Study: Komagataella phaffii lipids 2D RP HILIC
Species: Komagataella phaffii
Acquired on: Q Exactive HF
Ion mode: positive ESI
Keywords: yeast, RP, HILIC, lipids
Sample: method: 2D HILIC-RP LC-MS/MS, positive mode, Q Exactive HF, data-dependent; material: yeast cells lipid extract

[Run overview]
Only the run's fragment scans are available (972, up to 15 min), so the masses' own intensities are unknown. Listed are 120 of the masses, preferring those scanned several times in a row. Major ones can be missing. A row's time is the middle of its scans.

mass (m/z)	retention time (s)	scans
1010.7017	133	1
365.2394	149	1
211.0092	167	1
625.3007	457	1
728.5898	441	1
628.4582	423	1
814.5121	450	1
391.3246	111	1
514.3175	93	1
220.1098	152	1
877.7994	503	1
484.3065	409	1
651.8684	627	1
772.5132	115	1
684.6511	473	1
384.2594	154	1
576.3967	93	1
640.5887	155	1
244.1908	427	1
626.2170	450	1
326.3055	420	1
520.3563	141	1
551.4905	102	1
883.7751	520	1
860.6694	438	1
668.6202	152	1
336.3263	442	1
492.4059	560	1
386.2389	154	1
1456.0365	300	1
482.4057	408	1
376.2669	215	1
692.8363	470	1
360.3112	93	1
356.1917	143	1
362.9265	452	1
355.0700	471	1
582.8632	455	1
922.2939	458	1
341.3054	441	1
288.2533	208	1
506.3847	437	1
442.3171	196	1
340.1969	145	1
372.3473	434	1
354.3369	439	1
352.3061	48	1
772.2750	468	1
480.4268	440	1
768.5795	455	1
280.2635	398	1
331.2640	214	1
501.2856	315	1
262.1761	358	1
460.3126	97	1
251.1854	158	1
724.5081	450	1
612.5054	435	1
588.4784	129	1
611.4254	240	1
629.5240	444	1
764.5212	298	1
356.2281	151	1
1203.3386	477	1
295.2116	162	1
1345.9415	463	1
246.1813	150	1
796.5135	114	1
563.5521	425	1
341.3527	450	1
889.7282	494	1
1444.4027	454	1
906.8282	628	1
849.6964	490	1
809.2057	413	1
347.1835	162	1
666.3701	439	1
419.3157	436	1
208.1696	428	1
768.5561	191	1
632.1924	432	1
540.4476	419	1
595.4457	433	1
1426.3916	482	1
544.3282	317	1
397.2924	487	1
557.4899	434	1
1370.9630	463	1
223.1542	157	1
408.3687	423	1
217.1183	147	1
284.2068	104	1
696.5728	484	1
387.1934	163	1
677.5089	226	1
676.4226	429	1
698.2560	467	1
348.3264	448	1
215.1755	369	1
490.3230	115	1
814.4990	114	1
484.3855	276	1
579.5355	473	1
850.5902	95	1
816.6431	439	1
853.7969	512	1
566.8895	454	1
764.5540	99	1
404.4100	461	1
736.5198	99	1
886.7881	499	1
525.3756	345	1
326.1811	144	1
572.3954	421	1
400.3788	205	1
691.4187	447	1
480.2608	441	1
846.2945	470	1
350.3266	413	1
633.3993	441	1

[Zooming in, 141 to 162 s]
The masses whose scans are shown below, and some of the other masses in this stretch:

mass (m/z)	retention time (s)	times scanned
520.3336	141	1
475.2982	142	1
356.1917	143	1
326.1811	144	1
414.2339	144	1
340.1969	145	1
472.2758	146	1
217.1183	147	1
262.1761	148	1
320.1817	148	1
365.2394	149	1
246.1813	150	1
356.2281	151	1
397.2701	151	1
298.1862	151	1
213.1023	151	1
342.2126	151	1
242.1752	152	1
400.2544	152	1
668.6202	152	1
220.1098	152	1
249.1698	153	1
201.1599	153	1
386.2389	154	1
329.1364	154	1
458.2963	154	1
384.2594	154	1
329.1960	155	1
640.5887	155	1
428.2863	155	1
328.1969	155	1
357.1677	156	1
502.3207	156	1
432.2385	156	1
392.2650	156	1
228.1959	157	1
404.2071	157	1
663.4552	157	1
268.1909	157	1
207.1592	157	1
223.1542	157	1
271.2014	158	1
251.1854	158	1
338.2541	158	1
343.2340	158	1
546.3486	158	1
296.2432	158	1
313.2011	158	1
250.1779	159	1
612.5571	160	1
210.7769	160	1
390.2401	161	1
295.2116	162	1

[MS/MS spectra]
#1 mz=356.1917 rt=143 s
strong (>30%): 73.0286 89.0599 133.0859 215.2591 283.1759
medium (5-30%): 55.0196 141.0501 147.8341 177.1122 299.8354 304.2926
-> C14H30NO9+; most likely C14H26O9 as [M+NH4]+. No structure assigned.
Structure candidates for C14H26O9 [M+NH4]+, most likely first:
  0.34 O=C(O)CCOCCOCCOCCOCCOCCC(=O)O
  0.06 O=COCCOCCOCCOCCOCCOCCOC=O (in silico)
  0.60 not listed
Peak formulas, by exact mass:
  73.0286 C3H5O2+
  89.0599 C4H9O2+
  133.0859 C6H13O3+
  177.1122 C8H17O4+
  283.1759 C12H27O7+

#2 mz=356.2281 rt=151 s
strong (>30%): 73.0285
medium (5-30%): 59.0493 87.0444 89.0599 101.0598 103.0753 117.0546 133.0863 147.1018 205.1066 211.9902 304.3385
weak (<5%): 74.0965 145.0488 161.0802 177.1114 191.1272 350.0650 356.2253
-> C15H34NO8+; most likely C15H30O8 as [M+NH4]+. No structure assigned.
Structure candidates for C15H30O8 [M+NH4]+, most likely first:
  0.08 COCCOCCOCCOCCOCCOCCC(=O)OC
  0.03 COCCOCCOCCOCCOCCOCCOCC=O
  0.89 not listed
Peak formulas, by exact mass:
  59.0493 C3H7O+
  73.0285 C3H5O2+
  87.0444 C4H7O2+
  89.0599 C4H9O2+
  101.0598 C5H9O2+
  103.0753 C5H11O2+
  117.0546 C5H9O3+
  133.0863 C6H13O3+
  147.1018 C7H15O3+
  191.1272 C9H19O4+
  356.2253 precursor

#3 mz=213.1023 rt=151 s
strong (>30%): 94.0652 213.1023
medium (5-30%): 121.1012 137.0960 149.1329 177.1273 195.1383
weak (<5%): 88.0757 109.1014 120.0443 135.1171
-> Best structure, with high confidence: 1,3-Diphenylurea, O=C(Nc1ccccc1)Nc1ccccc1 (C13H12N2O, [M+H]+).
Structure candidates for C13H12N2O [M+H]+, most likely first:
  1.00 1,3-Diphenylurea, O=C(Nc1ccccc1)Nc1ccccc1
  0.00 not listed
Peak formulas, by exact mass:
  94.0652 C6H8N+
  213.1023 precursor

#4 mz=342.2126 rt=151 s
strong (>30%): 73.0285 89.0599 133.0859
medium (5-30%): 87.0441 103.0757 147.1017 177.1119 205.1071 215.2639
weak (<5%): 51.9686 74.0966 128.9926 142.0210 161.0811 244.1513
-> C14H32NO8+; most likely C14H28O8 as [M+NH4]+. No structure assigned.
Structure candidates for C14H28O8 [M+NH4]+, most likely first:
  0.17 COCCOCCOCCOCCOCCOCCOC=O
  0.83 not listed
Peak formulas, by exact mass:
  73.0285 C3H5O2+
  87.0441 C4H7O2+
  89.0599 C4H9O2+
  103.0757 C5H11O2+
  133.0859 C6H13O3+
  147.1017 C7H15O3+
  177.1119 C8H17O4+

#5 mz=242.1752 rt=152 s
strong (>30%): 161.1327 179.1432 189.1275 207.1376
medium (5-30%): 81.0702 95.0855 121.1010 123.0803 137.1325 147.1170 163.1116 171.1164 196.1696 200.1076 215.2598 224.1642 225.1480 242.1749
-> Ion formula C13H24NO3+; adduct and structure open.
Peak formulas, by exact mass:
  81.0702 C6H9+
  95.0855 C7H11+
  121.1010 C9H13+
  123.0803 C8H11O+
  137.1325 C10H17+
  147.1170 C11H15+
  161.1327 C12H17+
  163.1116 C11H15O+
  171.1164 C13H15+
  179.1432 C12H19O+
  189.1275 C13H17O+
  196.1696 C12H22NO+
  207.1376 C13H19O2+
  224.1642 C13H22NO2+
  225.1480 C13H21O3+
  242.1749 precursor

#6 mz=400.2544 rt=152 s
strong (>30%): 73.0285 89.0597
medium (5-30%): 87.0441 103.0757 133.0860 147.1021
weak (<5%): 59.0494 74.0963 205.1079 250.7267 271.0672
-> C17H38NO9+; most likely C17H34O9 as [M+NH4]+. No structure assigned.
Peak formulas, by exact mass:
  73.0285 C3H5O2+
  87.0441 C4H7O2+
  89.0597 C4H9O2+
  103.0757 C5H11O2+
  133.0860 C6H13O3+
  147.1021 C7H15O3+
  205.1079 C9H17O5+

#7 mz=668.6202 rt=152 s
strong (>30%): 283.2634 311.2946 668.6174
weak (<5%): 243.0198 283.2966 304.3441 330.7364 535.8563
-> Ion formula C41H82NO5+; adduct and structure open.
Peak formulas, by exact mass:
  283.2634 C18H35O2+
  311.2946 C20H39O2+
  668.6174 precursor

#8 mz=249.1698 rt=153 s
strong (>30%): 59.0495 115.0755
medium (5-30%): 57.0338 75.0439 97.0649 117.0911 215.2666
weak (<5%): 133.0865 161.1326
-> C12H25O5+; most likely C12H24O5 as [M+H]+. No structure assigned.
Peak formulas, by exact mass:
  57.0338 C3H5O+
  59.0495 C3H7O+
  75.0439 C3H7O2+
  97.0649 C6H9O+
  115.0755 C6H11O2+
  117.0911 C6H13O2+

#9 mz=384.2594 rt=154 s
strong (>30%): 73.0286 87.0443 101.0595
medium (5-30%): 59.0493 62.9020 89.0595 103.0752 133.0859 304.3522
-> C17H38NO8+; most likely C17H34O8 as [M+NH4]+. No structure assigned.
Structure candidates for C17H34O8 [M+NH4]+, most likely first:
  0.06 CCOCCOCCOCCOCCOCCOCCC(=O)OCC
  0.05 CC(=O)OCCOCCOCCOCCOCCOCCOC(C)C
  0.89 not listed
Peak formulas, by exact mass:
  59.0493 C3H7O+
  73.0286 C3H5O2+
  87.0443 C4H7O2+
  89.0595 C4H9O2+
  101.0595 C5H9O2+
  103.0752 C5H11O2+
  133.0859 C6H13O3+

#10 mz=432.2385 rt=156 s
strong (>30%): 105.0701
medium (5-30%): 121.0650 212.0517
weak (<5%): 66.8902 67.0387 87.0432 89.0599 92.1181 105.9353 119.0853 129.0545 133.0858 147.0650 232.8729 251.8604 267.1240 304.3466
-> C24H34NO6+; most likely C24H30O6 as [M+NH4]+. No structure assigned.
Peak formulas, by exact mass:
  105.0701 C8H9+
  121.0650 C8H9O+
  129.0545 C6H9O3+
  147.0650 C6H11O4+

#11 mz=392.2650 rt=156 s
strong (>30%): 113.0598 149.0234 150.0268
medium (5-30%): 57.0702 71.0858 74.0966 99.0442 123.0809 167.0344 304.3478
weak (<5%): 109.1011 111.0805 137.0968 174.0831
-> Ion formula probably C19H38NO7+. This spectrum alone may not be enough to confirm it.
Peak formulas, by exact mass:
  57.0702 C4H9+
  71.0858 C5H11+
  99.0442 C5H7O2+
  111.0805 C7H11O+
  113.0598 C6H9O2+
  123.0809 C8H11O+
  137.0968 C9H13O+
  149.0234 C8H5O3+
  167.0344 C8H7O4+

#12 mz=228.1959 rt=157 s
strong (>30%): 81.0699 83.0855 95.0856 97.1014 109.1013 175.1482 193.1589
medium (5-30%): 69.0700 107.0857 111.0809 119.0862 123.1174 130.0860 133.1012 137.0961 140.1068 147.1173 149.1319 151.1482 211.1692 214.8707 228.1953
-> Ion formula C13H26NO2+; adduct and structure open. Likely class: Fatty Acyls.
Peak formulas, by exact mass:
  69.0700 C5H9+
  81.0699 C6H9+
  83.0855 C6H11+
  95.0856 C7H11+
  97.1014 C7H13+
  107.0857 C8H11+
  109.1013 C8H13+
  111.0809 C7H11O+
  119.0862 C9H11+
  123.1174 C9H15+
  130.0860 C6H12NO2+
  133.1012 C10H13+
  140.1068 C8H14NO+
  147.1173 C11H15+
  149.1319 C11H17+
  151.1482 C11H19+
  175.1482 C13H19+
  193.1589 C13H21O+
  211.1692 C13H23O2+
  228.1953 precursor

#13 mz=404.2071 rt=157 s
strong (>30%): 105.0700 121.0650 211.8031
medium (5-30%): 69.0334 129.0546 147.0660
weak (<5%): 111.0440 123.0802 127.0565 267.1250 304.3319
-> C22H30NO6+; most likely C22H26O6 as [M+NH4]+. No structure assigned.
Structure candidates for C22H26O6 [M+NH4]+, most likely first:
  0.47 Cc1ccc(C2OC3COC(c4ccc(C)cc4)OC3C(C(O)CO)O2)cc1
  0.09 Cc1ccc(C2OCC(C(O)C(O)C3COC(c4ccc(C)cc4)O3)O2)cc1
  0.04 Cc1ccccc1C1OC2COC(c3ccccc3C)OC2C(C(O)CO)O1
  0.03 Cc1ccc(C2OCC(C3OC(c4ccc(C)cc4)OC3C(O)CO)O2)cc1
  0.37 not listed
Peak formulas, by exact mass:
  69.0334 C4H5O+
  105.0700 C8H9+
  121.0650 C8H9O+
  129.0546 C6H9O3+
  147.0660 C6H11O4+

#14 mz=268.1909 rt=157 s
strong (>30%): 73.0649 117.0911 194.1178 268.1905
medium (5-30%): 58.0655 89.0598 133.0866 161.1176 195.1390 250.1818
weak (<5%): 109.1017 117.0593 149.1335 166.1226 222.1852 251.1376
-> Ion formula C15H26NO3+; adduct and structure open.
Peak formulas, by exact mass:
  58.0655 C3H8N+
  73.0649 C4H9O+
  117.0911 C6H13O2+
  161.1176 C8H17O3+
  194.1178 C11H16NO2+
  195.1390 C12H19O2+
  222.1852 C14H24NO+
  250.1818 C15H24NO2+
  268.1905 precursor

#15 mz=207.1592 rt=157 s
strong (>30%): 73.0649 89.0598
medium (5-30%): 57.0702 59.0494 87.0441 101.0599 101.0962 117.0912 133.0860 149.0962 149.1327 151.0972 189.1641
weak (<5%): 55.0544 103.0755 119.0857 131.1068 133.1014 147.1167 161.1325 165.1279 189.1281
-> Tentatively Triethylene glycol monobutyl ether, CCCCOCCOCCOCCO (C10H22O4, [M+H]+).
Structure candidates for C10H22O4 [M+H]+, most likely first:
  0.68 Triethylene glycol monobutyl ether, CCCCOCCOCCOCCO
  0.32 not listed
Peak formulas, by exact mass:
  55.0544 C4H7+
  57.0702 C4H9+
  59.0494 C3H7O+
  73.0649 C4H9O+
  87.0441 C4H7O2+
  89.0598 C4H9O2+
  101.0599 C5H9O2+
  101.0962 C6H13O+
  117.0912 C6H13O2+
  133.0860 C6H13O3+
  151.0972 C6H15O4+

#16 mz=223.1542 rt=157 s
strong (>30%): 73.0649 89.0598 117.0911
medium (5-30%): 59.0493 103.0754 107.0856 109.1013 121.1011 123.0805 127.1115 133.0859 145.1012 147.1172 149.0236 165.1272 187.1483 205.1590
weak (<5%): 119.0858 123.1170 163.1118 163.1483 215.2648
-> C10H23O5+; most likely C10H22O5 as [M+H]+. No structure assigned. Likely class: Organooxygen compounds.
Structure candidates for C10H22O5 [M+H]+, most likely first:
  0.32 3,6,9,12-Tetraoxatetradecan-1-ol, CCOCCOCCOCCOCCO
  0.68 not listed
Peak formulas, by exact mass:
  59.0493 C3H7O+
  73.0649 C4H9O+
  89.0598 C4H9O2+
  103.0754 C5H11O2+
  107.0856 C8H11+
  109.1013 C8H13+
  117.0911 C6H13O2+
  121.1011 C9H13+
  123.0805 C8H11O+
  127.1115 C8H15O+
  133.0859 C6H13O3+

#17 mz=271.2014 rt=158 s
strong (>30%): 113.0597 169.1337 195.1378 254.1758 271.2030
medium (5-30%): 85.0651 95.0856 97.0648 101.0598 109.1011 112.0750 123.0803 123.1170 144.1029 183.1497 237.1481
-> Ion formula probably C14H27N2O3+.
Peak formulas, by exact mass:
  85.0651 C5H9O+
  95.0856 C7H11+
  97.0648 C6H9O+
  101.0598 C5H9O2+
  109.1011 C8H13+
  112.0750 C6H10NO+
  113.0597 C6H9O2+
  123.0803 C8H11O+
  123.1170 C9H15+
  144.1029 C7H14NO2+
  169.1337 C9H17N2O+
  183.1497 C10H19N2O+
  195.1378 C12H19O2+
  254.1758 C14H24NO3+
  271.2030 precursor

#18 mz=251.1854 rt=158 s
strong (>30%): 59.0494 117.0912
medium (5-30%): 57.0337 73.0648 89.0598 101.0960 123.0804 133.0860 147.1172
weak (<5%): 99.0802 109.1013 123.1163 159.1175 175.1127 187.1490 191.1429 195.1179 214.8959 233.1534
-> C12H27O5+; most likely C12H26O5 as [M+H]+. No structure assigned. Likely class: Organooxygen compounds.
Structure candidates for C12H26O5 [M+H]+, most likely first:
  0.48 Tetrapropylene glycol, CC(O)COC(C)COC(C)COC(C)CO
  0.05 CC(O)COCC(C)OC(C)COCC(C)O
  0.04 1-[2-[2-(2-hydroxypropoxy)propoxy]propoxy]propan-2-ol, CC(O)COCC(C)OCC(C)OCC(C)O
  0.04 CC(O)COC(C)COCC(C)OCC(C)O
  0.39 not listed
Peak formulas, by exact mass:
  57.0337 C3H5O+
  59.0494 C3H7O+
  73.0648 C4H9O+
  89.0598 C4H9O2+
  101.0960 C6H13O+
  117.0912 C6H13O2+
  123.0804 C8H11O+
  133.0860 C6H13O3+
  147.1172 C11H15+

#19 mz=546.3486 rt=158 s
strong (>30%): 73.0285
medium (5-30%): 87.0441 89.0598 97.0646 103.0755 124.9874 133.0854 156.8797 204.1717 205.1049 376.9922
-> C24H52NO12+; most likely C24H48O12 as [M+NH4]+. No structure assigned.
Structure candidates for C24H48O12 [M+NH4]+, most likely first:
  0.12 CCOC(=O)CCOCCOCCOCCOCCOCCOCCOCCOCCOCCOC
  0.88 not listed
Peak formulas, by exact mass:
  73.0285 C3H5O2+
  87.0441 C4H7O2+
  89.0598 C4H9O2+
  97.0646 C6H9O+
  103.0755 C5H11O2+
  133.0854 C6H13O3+

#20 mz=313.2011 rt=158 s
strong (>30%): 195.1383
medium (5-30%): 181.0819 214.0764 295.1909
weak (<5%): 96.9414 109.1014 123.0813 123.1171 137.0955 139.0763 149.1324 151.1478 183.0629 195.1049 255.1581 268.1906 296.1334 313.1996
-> Ion formula probably C17H29O5+.
Peak formulas, by exact mass:
  195.1383 C12H19O2+
  295.1909 C17H27O4+
  313.1996 precursor

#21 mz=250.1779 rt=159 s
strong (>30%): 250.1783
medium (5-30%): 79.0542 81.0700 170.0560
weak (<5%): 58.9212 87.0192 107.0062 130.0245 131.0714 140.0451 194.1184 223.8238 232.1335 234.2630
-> [M+Na]+ of C13H25NO2; a weak lead is 13-aminotridec-8-enoic acid, NCCCCC=CCCCCCCC(=O)O or something close to it. Another ion of the same compound would help confirm this.
Peak formulas, by exact mass:
  79.0542 C6H7+
  81.0700 C6H9+
  250.1783 precursor

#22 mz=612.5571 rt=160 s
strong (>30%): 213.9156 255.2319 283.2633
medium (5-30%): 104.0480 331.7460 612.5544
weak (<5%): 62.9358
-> Ion formula probably C37H74NO5+.
Peak formulas, by exact mass:
  255.2319 C16H31O2+
  283.2633 C18H35O2+
  612.5544 precursor

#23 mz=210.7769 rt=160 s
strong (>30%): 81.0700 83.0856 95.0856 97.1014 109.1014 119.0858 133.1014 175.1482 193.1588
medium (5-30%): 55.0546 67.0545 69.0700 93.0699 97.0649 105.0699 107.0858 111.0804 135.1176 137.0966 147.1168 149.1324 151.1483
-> Unassigned.

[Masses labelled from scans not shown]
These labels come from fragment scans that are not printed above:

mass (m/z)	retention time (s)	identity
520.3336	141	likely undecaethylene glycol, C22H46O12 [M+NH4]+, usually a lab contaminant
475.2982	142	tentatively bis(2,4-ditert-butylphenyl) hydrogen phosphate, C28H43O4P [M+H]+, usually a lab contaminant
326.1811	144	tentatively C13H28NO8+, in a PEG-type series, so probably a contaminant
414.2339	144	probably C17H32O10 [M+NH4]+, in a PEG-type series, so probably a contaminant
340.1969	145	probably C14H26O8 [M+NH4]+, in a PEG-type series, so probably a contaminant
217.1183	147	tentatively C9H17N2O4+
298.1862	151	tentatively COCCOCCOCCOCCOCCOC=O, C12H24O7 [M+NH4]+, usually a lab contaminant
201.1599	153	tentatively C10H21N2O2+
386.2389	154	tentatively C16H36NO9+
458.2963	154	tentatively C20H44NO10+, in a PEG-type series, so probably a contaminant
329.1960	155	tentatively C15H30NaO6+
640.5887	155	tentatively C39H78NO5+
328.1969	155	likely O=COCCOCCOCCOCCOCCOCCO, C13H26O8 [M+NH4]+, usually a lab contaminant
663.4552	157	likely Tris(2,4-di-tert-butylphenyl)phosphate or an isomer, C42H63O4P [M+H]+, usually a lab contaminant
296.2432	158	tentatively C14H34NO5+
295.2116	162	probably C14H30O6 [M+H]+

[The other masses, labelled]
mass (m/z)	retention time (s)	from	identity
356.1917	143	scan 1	probably C14H26O9 [M+NH4]+
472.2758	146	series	likely an ethoxylated polymer, one of a series with steps of C2H4O
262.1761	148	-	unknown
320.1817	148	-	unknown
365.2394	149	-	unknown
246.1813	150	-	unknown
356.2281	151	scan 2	probably C15H30O8 [M+NH4]+
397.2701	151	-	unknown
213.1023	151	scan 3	1,3-Diphenylurea, C13H12N2O [M+H]+, usually a lab contaminant
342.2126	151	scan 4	probably C14H28O8 [M+NH4]+
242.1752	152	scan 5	C13H24NO3+
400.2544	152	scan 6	probably C17H34O9 [M+NH4]+
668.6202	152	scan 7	C41H82NO5+
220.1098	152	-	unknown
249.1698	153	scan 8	probably C12H24O5 [M+H]+
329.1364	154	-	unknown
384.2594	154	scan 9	probably C17H34O8 [M+NH4]+
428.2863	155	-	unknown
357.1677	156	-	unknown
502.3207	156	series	likely an ethoxylated polymer, one of a series with steps of C2H4O
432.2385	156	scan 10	probably C24H30O6 [M+NH4]+
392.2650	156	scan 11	tentatively C19H38NO7+
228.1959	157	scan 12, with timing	probably [M+H]+ of the molecule that gives 250.1779 (tentatively 13-aminotridec-8-enoic acid or an isomer)
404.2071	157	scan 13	probably C22H26O6 [M+NH4]+
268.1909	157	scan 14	C15H26NO3+
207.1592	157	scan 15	tentatively Triethylene glycol monobutyl ether, C10H22O4 [M+H]+, usually a lab contaminant
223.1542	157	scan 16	probably C10H22O5 [M+H]+
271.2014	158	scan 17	tentatively C14H27N2O3+
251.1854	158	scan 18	probably C12H26O5 [M+H]+
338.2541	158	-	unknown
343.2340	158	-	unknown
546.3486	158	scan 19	probably C24H48O12 [M+NH4]+, in a PEG-type series, so probably a contaminant
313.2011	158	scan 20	tentatively C17H29O5+
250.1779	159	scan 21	tentatively 13-aminotridec-8-enoic acid or an isomer, C13H25NO2 [M+Na]+
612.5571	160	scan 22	tentatively C37H74NO5+
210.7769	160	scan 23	unknown
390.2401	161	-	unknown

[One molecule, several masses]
- At 159 s, 2 masses probably come from one molecule, tentatively 13-aminotridec-8-enoic acid or an isomer (C13H25NO2): 250.1779 [M+Na]+ and 228.1959 [M+H]+.